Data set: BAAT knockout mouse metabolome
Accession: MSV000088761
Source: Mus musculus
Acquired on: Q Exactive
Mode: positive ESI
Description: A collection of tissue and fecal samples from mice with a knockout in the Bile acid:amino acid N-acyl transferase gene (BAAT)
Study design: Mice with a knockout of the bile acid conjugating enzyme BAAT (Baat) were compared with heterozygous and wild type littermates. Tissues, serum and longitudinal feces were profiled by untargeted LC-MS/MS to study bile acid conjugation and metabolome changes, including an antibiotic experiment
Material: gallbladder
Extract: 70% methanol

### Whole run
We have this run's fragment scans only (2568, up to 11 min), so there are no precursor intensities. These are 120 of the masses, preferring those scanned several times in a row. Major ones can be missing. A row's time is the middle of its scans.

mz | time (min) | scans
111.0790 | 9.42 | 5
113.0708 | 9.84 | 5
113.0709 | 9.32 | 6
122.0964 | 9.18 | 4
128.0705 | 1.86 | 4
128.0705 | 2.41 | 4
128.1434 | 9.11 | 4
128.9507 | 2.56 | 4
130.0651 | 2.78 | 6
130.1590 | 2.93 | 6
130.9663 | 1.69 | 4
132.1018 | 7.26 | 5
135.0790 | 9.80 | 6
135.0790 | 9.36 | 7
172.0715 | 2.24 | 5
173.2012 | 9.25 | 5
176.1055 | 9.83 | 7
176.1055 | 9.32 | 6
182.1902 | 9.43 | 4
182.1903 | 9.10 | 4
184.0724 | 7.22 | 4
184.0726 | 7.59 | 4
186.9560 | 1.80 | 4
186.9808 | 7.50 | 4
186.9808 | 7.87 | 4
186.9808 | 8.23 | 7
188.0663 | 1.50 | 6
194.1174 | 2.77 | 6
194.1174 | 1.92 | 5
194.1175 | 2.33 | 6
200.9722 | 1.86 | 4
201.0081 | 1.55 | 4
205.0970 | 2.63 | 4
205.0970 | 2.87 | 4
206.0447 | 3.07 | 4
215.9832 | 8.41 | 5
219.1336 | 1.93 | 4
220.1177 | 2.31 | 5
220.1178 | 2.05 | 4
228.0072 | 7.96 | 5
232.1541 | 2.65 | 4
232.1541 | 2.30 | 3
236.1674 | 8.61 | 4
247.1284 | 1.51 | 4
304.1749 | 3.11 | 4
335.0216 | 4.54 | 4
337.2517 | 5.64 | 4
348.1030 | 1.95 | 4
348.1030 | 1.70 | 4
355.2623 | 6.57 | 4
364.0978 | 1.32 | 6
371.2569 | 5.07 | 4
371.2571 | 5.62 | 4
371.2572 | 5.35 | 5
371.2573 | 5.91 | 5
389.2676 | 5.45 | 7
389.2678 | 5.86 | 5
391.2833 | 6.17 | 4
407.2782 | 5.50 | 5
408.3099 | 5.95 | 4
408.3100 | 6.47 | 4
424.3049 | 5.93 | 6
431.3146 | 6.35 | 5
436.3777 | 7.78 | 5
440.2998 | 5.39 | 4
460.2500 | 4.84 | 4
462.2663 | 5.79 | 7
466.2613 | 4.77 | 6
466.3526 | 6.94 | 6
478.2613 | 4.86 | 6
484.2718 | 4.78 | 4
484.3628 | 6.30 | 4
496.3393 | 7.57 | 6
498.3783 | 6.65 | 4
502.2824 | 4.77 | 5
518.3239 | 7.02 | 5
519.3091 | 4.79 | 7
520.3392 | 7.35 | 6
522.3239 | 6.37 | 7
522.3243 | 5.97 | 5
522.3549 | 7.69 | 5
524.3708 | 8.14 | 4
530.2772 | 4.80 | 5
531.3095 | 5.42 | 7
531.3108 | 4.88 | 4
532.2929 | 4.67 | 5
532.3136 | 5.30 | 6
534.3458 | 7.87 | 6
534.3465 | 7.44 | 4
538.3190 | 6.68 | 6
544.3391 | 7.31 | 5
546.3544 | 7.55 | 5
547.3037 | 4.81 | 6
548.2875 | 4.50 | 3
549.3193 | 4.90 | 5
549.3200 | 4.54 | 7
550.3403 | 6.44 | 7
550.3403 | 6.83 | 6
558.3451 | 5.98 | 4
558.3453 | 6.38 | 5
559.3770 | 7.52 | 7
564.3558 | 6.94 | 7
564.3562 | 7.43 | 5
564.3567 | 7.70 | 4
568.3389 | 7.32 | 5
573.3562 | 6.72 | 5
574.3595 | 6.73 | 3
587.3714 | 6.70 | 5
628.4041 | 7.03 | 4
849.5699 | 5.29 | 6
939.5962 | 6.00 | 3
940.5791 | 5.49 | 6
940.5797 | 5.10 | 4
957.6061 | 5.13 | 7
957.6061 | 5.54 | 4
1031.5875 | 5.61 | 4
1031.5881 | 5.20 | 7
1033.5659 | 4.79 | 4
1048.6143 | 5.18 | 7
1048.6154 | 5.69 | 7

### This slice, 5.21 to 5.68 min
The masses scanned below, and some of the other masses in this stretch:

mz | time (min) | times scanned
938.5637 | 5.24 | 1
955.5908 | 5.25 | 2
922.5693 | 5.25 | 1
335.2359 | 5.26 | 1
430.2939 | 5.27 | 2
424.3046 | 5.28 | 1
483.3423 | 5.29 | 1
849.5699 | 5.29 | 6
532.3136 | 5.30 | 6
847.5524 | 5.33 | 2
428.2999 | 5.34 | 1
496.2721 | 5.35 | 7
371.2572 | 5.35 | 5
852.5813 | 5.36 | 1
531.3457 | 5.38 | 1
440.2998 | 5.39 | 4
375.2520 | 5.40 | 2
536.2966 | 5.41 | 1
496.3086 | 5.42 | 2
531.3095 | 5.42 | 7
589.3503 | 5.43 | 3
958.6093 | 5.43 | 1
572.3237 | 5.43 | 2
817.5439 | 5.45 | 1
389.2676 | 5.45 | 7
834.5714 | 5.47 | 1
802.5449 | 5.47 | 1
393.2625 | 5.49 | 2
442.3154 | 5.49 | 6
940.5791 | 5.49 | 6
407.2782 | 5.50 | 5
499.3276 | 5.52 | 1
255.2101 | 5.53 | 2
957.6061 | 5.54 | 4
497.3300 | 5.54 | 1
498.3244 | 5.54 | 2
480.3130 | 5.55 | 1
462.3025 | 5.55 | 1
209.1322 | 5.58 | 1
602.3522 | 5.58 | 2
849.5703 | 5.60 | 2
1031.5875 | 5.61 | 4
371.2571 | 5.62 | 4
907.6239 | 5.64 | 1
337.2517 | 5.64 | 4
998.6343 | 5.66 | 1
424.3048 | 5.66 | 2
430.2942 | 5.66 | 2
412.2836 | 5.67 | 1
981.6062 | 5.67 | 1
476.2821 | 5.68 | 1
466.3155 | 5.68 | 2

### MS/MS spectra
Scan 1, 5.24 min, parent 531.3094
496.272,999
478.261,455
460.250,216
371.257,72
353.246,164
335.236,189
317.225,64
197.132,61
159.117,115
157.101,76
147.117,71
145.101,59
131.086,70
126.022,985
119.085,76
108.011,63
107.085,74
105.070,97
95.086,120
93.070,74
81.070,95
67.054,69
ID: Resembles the [M+NH4]+ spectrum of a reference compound (CC(CCC(=O)O)C1CCC2C3C(O)CC4CC(NCCS(=O)(=O)O)CCC4(C)C3CCC12C, m/z 517.3306); the precursor differs by +O -H2. (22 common, 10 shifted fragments) So [M+NH4]+ of C26H43NO7S. Likely change: CH2 oxidized to a carbonyl. The link is tentative.
Peak assignments: m/z 81.070 C6H9+ | m/z 93.070 C7H9+ | m/z 95.086 C7H11+ | m/z 105.070 C8H9+ | m/z 107.085 C8H11+ | m/z 108.011 C2H6NO2S+ | m/z 119.085 C9H11+ | m/z 126.022 C2H8NO3S+ | m/z 131.086 C10H11+ | m/z 145.101 C11H13+ | m/z 147.117 C11H15+ | m/z 159.117 C12H15+ | m/z 371.257 C24H35O3+ | m/z 460.250 C26H38NO4S+ | m/z 478.261 C26H40NO5S+ (loss of 2 H2O + NH3) | m/z 496.272 C26H42NO6S+ (loss of H2O + NH3)

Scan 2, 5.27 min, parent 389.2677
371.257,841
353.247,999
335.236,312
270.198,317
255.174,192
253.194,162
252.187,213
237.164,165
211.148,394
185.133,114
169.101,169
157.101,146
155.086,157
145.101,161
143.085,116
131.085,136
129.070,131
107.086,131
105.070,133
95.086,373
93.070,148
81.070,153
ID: Composition C24H37O4+; not identified further. (p = 1.00). Likely class: Steroids and steroid derivatives. May be an in-source fragment.
Peak assignments: m/z 81.070 C6H9+ | m/z 93.070 C7H9+ | m/z 95.086 C7H11+ | m/z 105.070 C8H9+ | m/z 107.086 C8H11+ | m/z 129.070 C10H9+ | m/z 131.085 C10H11+ | m/z 143.085 C11H11+ | m/z 145.101 C11H13+ | m/z 155.086 C12H11+ | m/z 157.101 C12H13+ | m/z 169.101 C13H13+ | m/z 185.133 C14H17+ | m/z 211.148 C16H19+ | m/z 252.187 C19H24+• | m/z 253.194 C19H25+ | m/z 255.174 C18H23O+ | m/z 270.198 C19H26O+• | m/z 335.236 C24H31O+ (loss of 3 H2O) | m/z 353.247 C24H33O2+ (loss of 2 H2O) | m/z 371.257 C24H35O3+ (loss of H2O)

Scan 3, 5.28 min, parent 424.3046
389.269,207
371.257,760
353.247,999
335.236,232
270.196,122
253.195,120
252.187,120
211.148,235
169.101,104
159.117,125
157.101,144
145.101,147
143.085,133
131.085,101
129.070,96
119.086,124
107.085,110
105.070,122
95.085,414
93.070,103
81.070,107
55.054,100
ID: [M+NH4]+ of C24H38O5. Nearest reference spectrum 3-Dehydrocholic acid, CC(CCC(=O)O)C1CCC2C3C(O)CC4CC(=O)CCC4(C)C3CC(O)C12C; the fit is partial, so an isomer is as likely. Class: Steroids and steroid derivatives.
Peak assignments: m/z 55.054 C4H7+ | m/z 81.070 C6H9+ | m/z 93.070 C7H9+ | m/z 95.085 C7H11+ | m/z 105.070 C8H9+ | m/z 107.085 C8H11+ | m/z 119.086 C9H11+ | m/z 131.085 C10H11+ | m/z 143.085 C11H11+ | m/z 145.101 C11H13+ | m/z 157.101 C12H13+ | m/z 159.117 C12H15+ | m/z 169.101 C13H13+ | m/z 211.148 C16H19+ | m/z 335.236 C24H31O+ | m/z 353.247 C24H33O2+ | m/z 371.257 C24H35O3+ (loss of 2 H2O + NH3)

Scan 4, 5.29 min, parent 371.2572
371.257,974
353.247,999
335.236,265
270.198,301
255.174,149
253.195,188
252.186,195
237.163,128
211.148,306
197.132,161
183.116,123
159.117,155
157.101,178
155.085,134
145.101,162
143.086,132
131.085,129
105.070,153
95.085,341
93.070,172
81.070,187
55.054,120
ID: Appears at about the same time as scan 3, and together they fit one molecule, C24H38O5, as [M+NH4]+ there and [M+H-2H2O]+ here. The ion is then C24H35O3+.
Peak assignments: m/z 55.054 C4H7+ | m/z 81.070 C6H9+ | m/z 93.070 C7H9+ | m/z 95.085 C7H11+ | m/z 105.070 C8H9+ | m/z 131.085 C10H11+ | m/z 143.086 C11H11+ | m/z 145.101 C11H13+ | m/z 155.085 C12H11+ | m/z 157.101 C12H13+ | m/z 159.117 C12H15+ | m/z 183.116 C14H15+ | m/z 197.132 C15H17+ | m/z 211.148 C16H19+ | m/z 252.186 C19H24+• | m/z 253.195 C19H25+ | m/z 335.236 C24H31O+ (loss of 2 H2O) | m/z 353.247 C24H33O2+ (loss of H2O) | m/z 371.257 precursor

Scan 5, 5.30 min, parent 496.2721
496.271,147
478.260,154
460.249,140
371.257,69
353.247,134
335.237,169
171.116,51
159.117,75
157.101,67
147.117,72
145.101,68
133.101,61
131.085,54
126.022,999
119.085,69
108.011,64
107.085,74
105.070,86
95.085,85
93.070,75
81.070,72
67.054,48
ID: Composition C26H42NO6S+; not identified further. (p = 1.00). Likely class: Steroids and steroid derivatives.
Peak assignments: m/z 67.054 C5H7+ | m/z 81.070 C6H9+ | m/z 93.070 C7H9+ | m/z 95.085 C7H11+ | m/z 105.070 C8H9+ | m/z 107.085 C8H11+ | m/z 108.011 C2H6NO2S+ | m/z 119.085 C9H11+ | m/z 126.022 C2H8NO3S+ | m/z 131.085 C10H11+ | m/z 145.101 C11H13+ | m/z 147.117 C11H15+ | m/z 157.101 C12H13+ | m/z 159.117 C12H15+ | m/z 171.116 C13H15+ | m/z 335.237 C24H31O+ | m/z 353.247 C24H33O2+ | m/z 371.257 C24H35O3+ | m/z 478.260 C26H40NO5S+ (loss of H2O) | m/z 496.271 precursor

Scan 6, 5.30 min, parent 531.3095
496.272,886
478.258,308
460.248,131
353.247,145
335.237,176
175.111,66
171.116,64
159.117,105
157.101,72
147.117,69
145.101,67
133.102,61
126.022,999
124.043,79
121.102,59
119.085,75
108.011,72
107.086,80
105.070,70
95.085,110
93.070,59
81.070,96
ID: Ion C26H47N2O7S+, likely [M+NH4]+ of C26H43NO7S; structure open. (p = 0.97). Likely class: Steroids and steroid derivatives.
Ranked candidates for C26H43NO7S [M+NH4]+: 7-oxo-taurodeoxycholate, CC(CCC(=O)NCCS(=O)(=O)O)C1CCC2C3C(=O)CC4CC(O)CCC4(C)C3CC(O)C12C 0.17 | CC(CCC(=O)NCCS(=O)(=O)O)C1CCC2C3C(=O)C(O)C4CC(O)CCC4(C)C3CCC12C (in silico) 0.09 | something else 0.74
Peak assignments: m/z 81.070 C6H9+ | m/z 93.070 C7H9+ | m/z 95.085 C7H11+ | m/z 105.070 C8H9+ | m/z 107.086 C8H11+ | m/z 108.011 C2H6NO2S+ | m/z 119.085 C9H11+ | m/z 121.102 C9H13+ | m/z 124.043 C3H10NO2S+ | m/z 126.022 C2H8NO3S+ | m/z 145.101 C11H13+ | m/z 147.117 C11H15+ | m/z 157.101 C12H13+ | m/z 159.117 C12H15+ | m/z 171.116 C13H15+ | m/z 175.111 C12H15O+ | m/z 460.248 C23H40O7S+• | m/z 496.272 C26H42NO6S+ (loss of H2O + NH3)

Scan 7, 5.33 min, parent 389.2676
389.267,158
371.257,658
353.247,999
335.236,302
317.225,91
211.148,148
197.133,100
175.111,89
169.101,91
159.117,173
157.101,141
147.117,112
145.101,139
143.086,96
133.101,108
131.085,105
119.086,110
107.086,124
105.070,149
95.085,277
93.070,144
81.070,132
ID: Composition C24H37O4+; not identified further. (p = 1.00). Likely class: Steroids and steroid derivatives. May be an in-source fragment.
Peak assignments: m/z 81.070 C6H9+ | m/z 93.070 C7H9+ | m/z 95.085 C7H11+ | m/z 105.070 C8H9+ | m/z 107.086 C8H11+ | m/z 119.086 C9H11+ | m/z 131.085 C10H11+ | m/z 143.086 C11H11+ | m/z 145.101 C11H13+ | m/z 147.117 C11H15+ | m/z 157.101 C12H13+ | m/z 159.117 C12H15+ | m/z 169.101 C13H13+ | m/z 175.111 C12H15O+ | m/z 197.133 C15H17+ | m/z 211.148 C16H19+ | m/z 317.225 C24H29+ | m/z 335.236 C24H31O+ (loss of 3 H2O) | m/z 353.247 C24H33O2+ (loss of 2 H2O) | m/z 371.257 C24H35O3+ (loss of H2O) | m/z 389.267 precursor

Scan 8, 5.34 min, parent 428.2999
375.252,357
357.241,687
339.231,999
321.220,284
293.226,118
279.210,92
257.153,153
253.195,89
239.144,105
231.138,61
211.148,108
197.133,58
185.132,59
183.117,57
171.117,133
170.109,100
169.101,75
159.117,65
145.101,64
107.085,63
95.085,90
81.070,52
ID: Ion C23H42NO6+, likely [M+NH4]+ of C23H38O6; structure open. (p = 0.97). Likely class: Steroids and steroid derivatives.
Peak assignments: m/z 81.070 C6H9+ | m/z 95.085 C7H11+ | m/z 107.085 C8H11+ | m/z 145.101 C11H13+ | m/z 159.117 C12H15+ | m/z 169.101 C13H13+ | m/z 171.117 C13H15+ | m/z 183.117 C14H15+ | m/z 185.132 C14H17+ | m/z 197.133 C15H17+ | m/z 211.148 C16H19+ | m/z 231.138 C15H19O2+ | m/z 279.210 C21H27+ | m/z 293.226 C22H29+ | m/z 339.231 C23H31O2+ | m/z 357.241 C23H33O3+ | m/z 375.252 C23H35O4+ (loss of 2 H2O + NH3)

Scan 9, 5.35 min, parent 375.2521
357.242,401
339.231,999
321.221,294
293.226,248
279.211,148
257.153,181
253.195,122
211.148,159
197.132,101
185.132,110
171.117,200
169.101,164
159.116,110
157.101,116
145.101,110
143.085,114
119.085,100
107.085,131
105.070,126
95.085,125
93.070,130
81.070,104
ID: Appears at about the same time as scan 8, and the two masses fit one molecule, C23H38O6, as [M+NH4]+ there and [M+H-2H2O]+ here. Going by this scan only: Tentative: Digitoxigenin (C23H34O4, [M+H]+), CC12CCC(O)CC1CCC1C2CCC2(C)C(C3=CC(=O)OC3)CCC12O, or a close isomer. Class: Lipids and lipid-like molecules > Steroids and steroid derivatives.
Peak assignments: m/z 81.070 C6H9+ | m/z 93.070 C7H9+ | m/z 95.085 C7H11+ | m/z 105.070 C8H9+ | m/z 107.085 C8H11+ | m/z 119.085 C9H11+ | m/z 143.085 C11H11+ | m/z 145.101 C11H13+ | m/z 157.101 C12H13+ | m/z 159.116 C12H15+ | m/z 169.101 C13H13+ | m/z 171.117 C13H15+ | m/z 185.132 C14H17+ | m/z 257.153 C17H21O2+ | m/z 279.211 C21H27+ | m/z 293.226 C22H29+ | m/z 321.221 C23H29O+ (loss of 3 H2O) | m/z 339.231 C23H31O2+ (loss of 2 H2O) | m/z 357.242 C23H33O3+ (loss of H2O)

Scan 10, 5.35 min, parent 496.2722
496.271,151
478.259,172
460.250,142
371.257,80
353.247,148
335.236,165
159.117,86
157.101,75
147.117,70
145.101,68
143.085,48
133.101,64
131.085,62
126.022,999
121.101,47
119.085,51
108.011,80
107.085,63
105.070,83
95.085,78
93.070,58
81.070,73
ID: Composition C26H42NO6S+; not identified further. (p = 1.00). Likely class: Steroids and steroid derivatives.
Peak assignments: m/z 81.070 C6H9+ | m/z 93.070 C7H9+ | m/z 95.085 C7H11+ | m/z 105.070 C8H9+ | m/z 107.085 C8H11+ | m/z 108.011 C2H6NO2S+ | m/z 119.085 C9H11+ | m/z 121.101 C9H13+ | m/z 126.022 C2H8NO3S+ | m/z 131.085 C10H11+ | m/z 143.085 C11H11+ | m/z 145.101 C11H13+ | m/z 147.117 C11H15+ | m/z 157.101 C12H13+ | m/z 159.117 C12H15+ | m/z 335.236 C24H31O+ | m/z 353.247 C24H33O2+ | m/z 371.257 C24H35O3+ | m/z 460.250 C26H38NO4S+ (loss of 2 H2O) | m/z 496.271 precursor

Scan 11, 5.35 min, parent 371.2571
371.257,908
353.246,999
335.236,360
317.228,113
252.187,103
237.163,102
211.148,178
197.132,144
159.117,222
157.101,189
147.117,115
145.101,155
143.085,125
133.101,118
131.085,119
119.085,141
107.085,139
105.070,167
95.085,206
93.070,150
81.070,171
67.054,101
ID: Appears at about the same time as scan 3, and together they fit one molecule, C24H38O5, as [M+NH4]+ there and [M+H-2H2O]+ here. That would make the ion C24H35O3+.
Peak assignments: m/z 67.054 C5H7+ | m/z 81.070 C6H9+ | m/z 93.070 C7H9+ | m/z 95.085 C7H11+ | m/z 105.070 C8H9+ | m/z 107.085 C8H11+ | m/z 119.085 C9H11+ | m/z 131.085 C10H11+ | m/z 143.085 C11H11+ | m/z 145.101 C11H13+ | m/z 147.117 C11H15+ | m/z 157.101 C12H13+ | m/z 159.117 C12H15+ | m/z 197.132 C15H17+ | m/z 211.148 C16H19+ | m/z 237.163 C18H21+ | m/z 252.187 C19H24+• | m/z 335.236 C24H31O+ (loss of 2 H2O) | m/z 353.246 C24H33O2+ (loss of H2O) | m/z 371.257 precursor

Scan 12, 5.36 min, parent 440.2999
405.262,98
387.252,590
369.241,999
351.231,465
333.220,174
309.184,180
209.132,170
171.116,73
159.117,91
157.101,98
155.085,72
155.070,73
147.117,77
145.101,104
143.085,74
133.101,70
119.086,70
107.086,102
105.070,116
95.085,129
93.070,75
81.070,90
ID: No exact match. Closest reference: 3-Dehydrocholic acid, CC(CCC(=O)O)C1CCC2C3C(O)CC4CC(=O)CCC4(C)C3CC(O)C12C ([M+NH4]+ 424.3057), shifted by +15.9949 (+O). 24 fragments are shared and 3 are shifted. Ion C24H42NO6+, neutral C24H38O6. The scaffold is a hypothesis.
Peak assignments: m/z 81.070 C6H9+ | m/z 93.070 C7H9+ | m/z 95.085 C7H11+ | m/z 105.070 C8H9+ | m/z 107.086 C8H11+ | m/z 119.086 C9H11+ | m/z 143.085 C11H11+ | m/z 145.101 C11H13+ | m/z 147.117 C11H15+ | m/z 157.101 C12H13+ | m/z 159.117 C12H15+ | m/z 171.116 C13H15+ | m/z 351.231 C24H31O2+ | m/z 369.241 C24H33O3+ | m/z 387.252 C24H35O4+ (loss of 2 H2O + NH3)

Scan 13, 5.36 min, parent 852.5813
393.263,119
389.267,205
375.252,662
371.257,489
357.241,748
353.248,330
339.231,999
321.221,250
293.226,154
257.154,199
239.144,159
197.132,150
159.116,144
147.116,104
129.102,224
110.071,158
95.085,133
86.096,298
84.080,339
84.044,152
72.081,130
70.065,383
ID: Small ions: 159.116 C12H15+, 147.116 C11H15+, 129.102 C6H13N2O+, 110.071 C5H8N3+, 95.085 C7H11+, 86.096 C5H12N+, 84.080 C5H10N+, 84.044 C4H6NO+, 72.081 C4H10N+, 70.065 C4H8N+. Possible markers: 110.071 (histidine immonium), 86.096 (leucine or isoleucine immonium), 84.080 (lysine or pipecolate immonium).

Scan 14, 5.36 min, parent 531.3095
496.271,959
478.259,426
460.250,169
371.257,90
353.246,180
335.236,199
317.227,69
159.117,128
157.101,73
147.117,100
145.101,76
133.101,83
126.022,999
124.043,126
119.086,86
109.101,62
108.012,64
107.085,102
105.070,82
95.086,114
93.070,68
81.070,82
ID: Ion C26H47N2O7S+, likely [M+NH4]+ of C26H43NO7S; structure open. (p = 0.97). Likely class: Steroids and steroid derivatives.
Ranked candidates for C26H43NO7S [M+NH4]+: 7-oxo-taurodeoxycholate, CC(CCC(=O)NCCS(=O)(=O)O)C1CCC2C3C(=O)CC4CC(O)CCC4(C)C3CC(O)C12C 0.17 | CC(CCC(=O)NCCS(=O)(=O)O)C1CCC2C3C(=O)C(O)C4CC(O)CCC4(C)C3CCC12C (in silico) 0.09 | something else 0.74
Peak assignments: m/z 81.070 C6H9+ | m/z 93.070 C7H9+ | m/z 95.086 C7H11+ | m/z 105.070 C8H9+ | m/z 107.085 C8H11+ | m/z 108.012 C2H6NO2S+ | m/z 109.101 C8H13+ | m/z 119.086 C9H11+ | m/z 124.043 C3H10NO2S+ | m/z 126.022 C2H8NO3S+ | m/z 145.101 C11H13+ | m/z 147.117 C11H15+ | m/z 157.101 C12H13+ | m/z 159.117 C12H15+ | m/z 317.227 C24H29+ | m/z 371.257 C24H35O3+ | m/z 460.250 C26H38NO4S+ | m/z 496.271 C26H42NO6S+ (loss of H2O + NH3)

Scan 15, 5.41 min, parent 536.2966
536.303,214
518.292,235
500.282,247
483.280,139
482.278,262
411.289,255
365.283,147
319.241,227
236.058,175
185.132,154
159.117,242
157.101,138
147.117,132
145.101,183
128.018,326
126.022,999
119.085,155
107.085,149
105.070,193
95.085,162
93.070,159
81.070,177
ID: Tentative composition C30H43NNaO6+. Another ion of the same compound would help confirm this. (p = 0.65).
Peak assignments: m/z 81.070 C6H9+ | m/z 93.070 C7H9+ | m/z 95.085 C7H11+ | m/z 105.070 C8H9+ | m/z 107.085 C8H11+ | m/z 119.085 C9H11+ | m/z 145.101 C11H13+ | m/z 147.117 C11H15+ | m/z 157.101 C12H13+ | m/z 159.117 C12H15+ | m/z 185.132 C14H17+ | m/z 319.241 C24H31+ | m/z 365.283 C26H37O+ | m/z 411.289 C27H39O3+ | m/z 536.303 precursor

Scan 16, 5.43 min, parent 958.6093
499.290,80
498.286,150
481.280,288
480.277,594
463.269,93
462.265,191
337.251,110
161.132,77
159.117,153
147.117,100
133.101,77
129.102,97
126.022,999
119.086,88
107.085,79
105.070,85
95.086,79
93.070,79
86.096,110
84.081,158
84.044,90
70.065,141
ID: Small ions: 161.132 C12H17+, 159.117 C12H15+, 147.117 C11H15+, 129.102 C6H13N2O+, 119.086 C9H11+, 107.085 C8H11+, 105.070 C8H9+, 95.086 C7H11+, 93.070 C7H9+, 86.096 C5H12N+, 84.081 C5H10N+, 84.044 C4H6NO+, 70.065 C4H8N+. Possible markers: 84.081 (lysine or pipecolate immonium).

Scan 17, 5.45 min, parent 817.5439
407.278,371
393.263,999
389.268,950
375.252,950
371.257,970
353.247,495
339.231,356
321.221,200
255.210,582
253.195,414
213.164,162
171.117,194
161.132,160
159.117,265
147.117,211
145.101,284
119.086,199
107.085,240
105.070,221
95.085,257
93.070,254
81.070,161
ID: Small ions: 171.117 C13H15+, 161.132 C12H17+, 159.117 C12H15+, 147.117 C11H15+, 145.101 C11H13+, 119.086 C9H11+, 107.085 C8H11+, 105.070 C8H9+, 95.085 C7H11+, 93.070 C7H9+, 81.070 C6H9+.

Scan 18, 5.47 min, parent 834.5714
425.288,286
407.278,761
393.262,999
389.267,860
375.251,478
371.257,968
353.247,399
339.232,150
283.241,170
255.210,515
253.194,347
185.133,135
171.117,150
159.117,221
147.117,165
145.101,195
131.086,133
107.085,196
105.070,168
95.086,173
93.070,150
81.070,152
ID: Small ions: 171.117 C13H15+, 159.117 C12H15+, 147.117 C11H15+, 145.101 C11H13+, 131.086 C10H11+, 107.085 C8H11+, 105.070 C8H9+, 95.086 C7H11+, 93.070 C7H9+, 81.070 C6H9+.

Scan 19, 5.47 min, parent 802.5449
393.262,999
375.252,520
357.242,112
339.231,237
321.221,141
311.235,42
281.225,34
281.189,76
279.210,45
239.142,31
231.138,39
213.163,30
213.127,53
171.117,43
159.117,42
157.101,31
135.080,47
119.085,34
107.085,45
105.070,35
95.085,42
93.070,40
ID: Tentative composition C46H76NO10+. Another ion of the same compound would help confirm this. (p = 0.55).
Peak assignments: m/z 95.085 C7H11+ | m/z 107.085 C8H11+ | m/z 135.080 C9H11O+ | m/z 159.117 C12H15+ | m/z 171.117 C13H15+ | m/z 213.127 C15H17O+ | m/z 279.210 C21H27+ | m/z 281.189 C20H25O+ | m/z 311.235 C22H31O+ | m/z 321.221 C23H29O+ | m/z 339.231 C23H31O2+ | m/z 357.242 C23H33O3+ | m/z 375.252 C23H35O4+ | m/z 393.262 C23H37O5+

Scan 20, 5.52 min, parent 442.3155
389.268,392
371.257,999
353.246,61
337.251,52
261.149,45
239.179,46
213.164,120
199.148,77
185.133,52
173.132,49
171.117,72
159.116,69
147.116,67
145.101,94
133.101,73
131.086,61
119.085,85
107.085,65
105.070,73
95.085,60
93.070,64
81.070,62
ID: [M+NH4]+ of C24H40O6; a weak lead is alpha-Phocaecholic acid, CC(CC(O)C(=O)O)C1CCC2C3C(O)CC4CC(O)CCC4(C)C3CC(O)C12C or something close to it. (p = 0.52). Likely class: Steroids and steroid derivatives.
Ranked candidates for C24H40O6 [M+NH4]+: alpha-Phocaecholic acid, CC(CC(O)C(=O)O)C1CCC2C3C(O)CC4CC(O)CCC4(C)C3CC(O)C12C 0.30 | CC(CC(O)C(=O)O)C1CC(O)C2C3C(O)CC4CC(O)CCC4(C)C3CCC12C 0.11 | 1b,3a,7b-Trihydroxy-5b-cholanoic acid, CC12CCC3C(C(O)CC4CC(O)CC(O)C43C)C1CCC2C(O)CCCC(=O)O 0.08 | CC(CCC(=O)O)C1CCC2C3C(O)CC4CC(O)CCC4(CO)C3CC(O)C12C 0.04 | CC(CCC(=O)O)C1(O)CCC2C3C(O)CC4CC(O)CCC4(C)C3CC(O)C21C 0.03 | something else 0.44
Peak assignments: m/z 81.070 C6H9+ | m/z 93.070 C7H9+ | m/z 95.085 C7H11+ | m/z 105.070 C8H9+ | m/z 107.085 C8H11+ | m/z 119.085 C9H11+ | m/z 131.086 C10H11+ | m/z 145.101 C11H13+ | m/z 147.116 C11H15+ | m/z 159.116 C12H15+ | m/z 171.117 C13H15+ | m/z 173.132 C13H17+ | m/z 185.133 C14H17+ | m/z 199.148 C15H19+ | m/z 213.164 C16H21+ | m/z 239.179 C18H23+ | m/z 353.246 C24H33O2+ | m/z 371.257 C24H35O3+ | m/z 389.268 C24H37O4+ (loss of 2 H2O + NH3)

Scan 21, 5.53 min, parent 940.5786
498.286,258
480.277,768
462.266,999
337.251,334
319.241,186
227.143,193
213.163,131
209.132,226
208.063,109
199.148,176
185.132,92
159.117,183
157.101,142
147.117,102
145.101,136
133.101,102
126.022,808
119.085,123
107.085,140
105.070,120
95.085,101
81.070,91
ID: Small ions: 159.117 C12H15+, 157.101 C12H13+, 147.117 C11H15+, 145.101 C11H13+, 119.085 C9H11+, 107.085 C8H11+, 105.070 C8H9+, 95.085 C7H11+, 81.070 C6H9+.

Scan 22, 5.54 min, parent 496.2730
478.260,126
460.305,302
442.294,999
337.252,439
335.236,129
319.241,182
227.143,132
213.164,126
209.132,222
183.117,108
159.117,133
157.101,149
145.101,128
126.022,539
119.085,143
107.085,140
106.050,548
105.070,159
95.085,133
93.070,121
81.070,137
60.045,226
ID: Tentative composition C26H42NO6S+. (p = 0.54).
Peak assignments: m/z 60.045 C2H6NO+ | m/z 81.070 C6H9+ | m/z 93.070 C7H9+ | m/z 95.085 C7H11+ | m/z 105.070 C8H9+ | m/z 106.050 C3H8NO3+ | m/z 107.085 C8H11+ | m/z 119.085 C9H11+ | m/z 126.022 C2H8NO3S+ | m/z 145.101 C11H13+ | m/z 157.101 C12H13+ | m/z 159.117 C12H15+ | m/z 183.117 C14H15+ | m/z 209.132 C16H17+ | m/z 213.164 C16H21+ | m/z 227.143 C16H19O+ | m/z 319.241 C24H31+ | m/z 335.236 C24H31O+ | m/z 337.252 C24H33O+ | m/z 478.260 C26H40NO5S+ (loss of H2O)

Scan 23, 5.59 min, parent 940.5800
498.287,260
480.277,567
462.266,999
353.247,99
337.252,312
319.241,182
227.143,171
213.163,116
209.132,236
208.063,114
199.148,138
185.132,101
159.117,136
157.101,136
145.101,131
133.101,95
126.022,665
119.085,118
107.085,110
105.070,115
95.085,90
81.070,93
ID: Small ions: 159.117 C12H15+, 157.101 C12H13+, 145.101 C11H13+, 119.085 C9H11+, 107.085 C8H11+, 105.070 C8H9+, 95.085 C7H11+, 81.070 C6H9+.

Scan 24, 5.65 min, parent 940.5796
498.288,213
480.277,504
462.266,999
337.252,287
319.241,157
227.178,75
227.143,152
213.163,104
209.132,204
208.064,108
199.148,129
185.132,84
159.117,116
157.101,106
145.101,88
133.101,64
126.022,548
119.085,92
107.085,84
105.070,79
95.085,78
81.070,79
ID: Small ions: 159.117 C12H15+, 157.101 C12H13+, 145.101 C11H13+, 119.085 C9H11+, 107.085 C8H11+, 105.070 C8H9+, 95.085 C7H11+, 81.070 C6H9+.

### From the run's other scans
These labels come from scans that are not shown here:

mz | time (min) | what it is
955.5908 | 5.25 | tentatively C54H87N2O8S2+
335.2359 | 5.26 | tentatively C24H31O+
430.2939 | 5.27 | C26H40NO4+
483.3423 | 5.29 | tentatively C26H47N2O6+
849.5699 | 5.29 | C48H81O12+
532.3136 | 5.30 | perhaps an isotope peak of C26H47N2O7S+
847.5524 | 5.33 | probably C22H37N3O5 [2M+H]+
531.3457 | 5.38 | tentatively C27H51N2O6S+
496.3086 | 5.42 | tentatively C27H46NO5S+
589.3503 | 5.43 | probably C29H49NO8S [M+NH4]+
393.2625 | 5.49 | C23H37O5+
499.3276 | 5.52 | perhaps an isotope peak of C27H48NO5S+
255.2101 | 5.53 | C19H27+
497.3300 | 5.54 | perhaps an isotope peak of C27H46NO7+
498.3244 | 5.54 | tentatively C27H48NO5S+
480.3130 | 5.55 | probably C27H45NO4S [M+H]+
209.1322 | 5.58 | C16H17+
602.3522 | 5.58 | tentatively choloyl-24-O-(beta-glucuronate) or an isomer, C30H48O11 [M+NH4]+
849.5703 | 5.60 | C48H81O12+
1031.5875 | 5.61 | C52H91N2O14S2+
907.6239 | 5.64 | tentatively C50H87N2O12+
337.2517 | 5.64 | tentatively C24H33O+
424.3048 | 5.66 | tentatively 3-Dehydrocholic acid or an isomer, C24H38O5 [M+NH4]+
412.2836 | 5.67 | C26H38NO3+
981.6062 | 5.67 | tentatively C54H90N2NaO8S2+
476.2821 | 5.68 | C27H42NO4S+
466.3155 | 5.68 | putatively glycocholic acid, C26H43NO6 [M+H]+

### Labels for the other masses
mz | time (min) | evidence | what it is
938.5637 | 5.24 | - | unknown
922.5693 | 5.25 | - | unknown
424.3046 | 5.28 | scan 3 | tentatively 3-Dehydrocholic acid or an isomer, C24H38O5 [M+NH4]+
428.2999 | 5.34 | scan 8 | probably C23H38O6 [M+NH4]+
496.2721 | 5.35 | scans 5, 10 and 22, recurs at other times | C26H42NO6S+ (perhaps background, or a peak's tail)
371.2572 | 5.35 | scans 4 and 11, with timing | probably [M+H-2H2O]+ of the molecule that gives 424.3046 (tentatively 3-Dehydrocholic acid or an isomer)
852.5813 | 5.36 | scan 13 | unknown
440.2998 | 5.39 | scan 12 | probably C24H38O6 [M+NH4]+
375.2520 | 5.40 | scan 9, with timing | tentatively Digitoxigenin or an isomer, C23H34O4 [M+H]+, though it may just be [M+H-2H2O]+ of the molecule that gives 428.2999 (C23H38O6)
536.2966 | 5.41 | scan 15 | tentatively C30H43NNaO6+
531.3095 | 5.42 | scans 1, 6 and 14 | probably C26H43NO7S [M+NH4]+
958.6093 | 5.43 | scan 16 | unknown
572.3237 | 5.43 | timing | probably [M+H]+ of the molecule that gives 589.3503 (C29H49NO8S)
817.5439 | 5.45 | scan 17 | unknown
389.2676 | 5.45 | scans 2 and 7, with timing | probably [M+H-2H2O]+ of the molecule that gives 442.3154 (tentatively alpha-Phocaecholic acid or an isomer)
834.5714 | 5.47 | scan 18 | unknown
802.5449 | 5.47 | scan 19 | tentatively C46H76NO10+
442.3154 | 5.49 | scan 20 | tentatively alpha-Phocaecholic acid or an isomer, C24H40O6 [M+NH4]+
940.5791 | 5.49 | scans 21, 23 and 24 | unknown
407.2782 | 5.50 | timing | probably [M+H-H2O]+ of the molecule that gives 442.3154 (tentatively alpha-Phocaecholic acid or an isomer)
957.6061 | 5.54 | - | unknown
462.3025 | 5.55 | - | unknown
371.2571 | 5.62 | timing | probably [M+H-2H2O]+ of the molecule that gives 424.3048 (tentatively 3-Dehydrocholic acid or an isomer)
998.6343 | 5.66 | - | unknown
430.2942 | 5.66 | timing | probably [M+H-2H2O]+ of the molecule that gives 466.3155 (putatively glycocholic acid)

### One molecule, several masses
- At 5.28 min, 2 masses probably come from one molecule, tentatively 3-Dehydrocholic acid or an isomer (C24H38O5): 424.3046 [M+NH4]+ and 371.2572 [M+H-2H2O]+.
- At 5.43 min, 2 masses probably come from one molecule, C29H49NO8S: 589.3503 [M+NH4]+ and 572.3237 [M+H]+.
- At 5.49 min, 3 masses probably come from one molecule, tentatively alpha-Phocaecholic acid or an isomer (C24H40O6): 442.3154 [M+NH4]+, 407.2782 [M+H-H2O]+ and 389.2676 [M+H-2H2O]+.
- At 5.66 min, 2 masses probably come from one molecule, tentatively 3-Dehydrocholic acid or an isomer (C24H38O5): 424.3048 [M+NH4]+ and 371.2571 [M+H-2H2O]+.
- At 5.68 min, 2 masses probably come from one molecule, putatively glycocholic acid (C26H43NO6): 466.3155 [M+H]+ and 430.2942 [M+H-2H2O]+.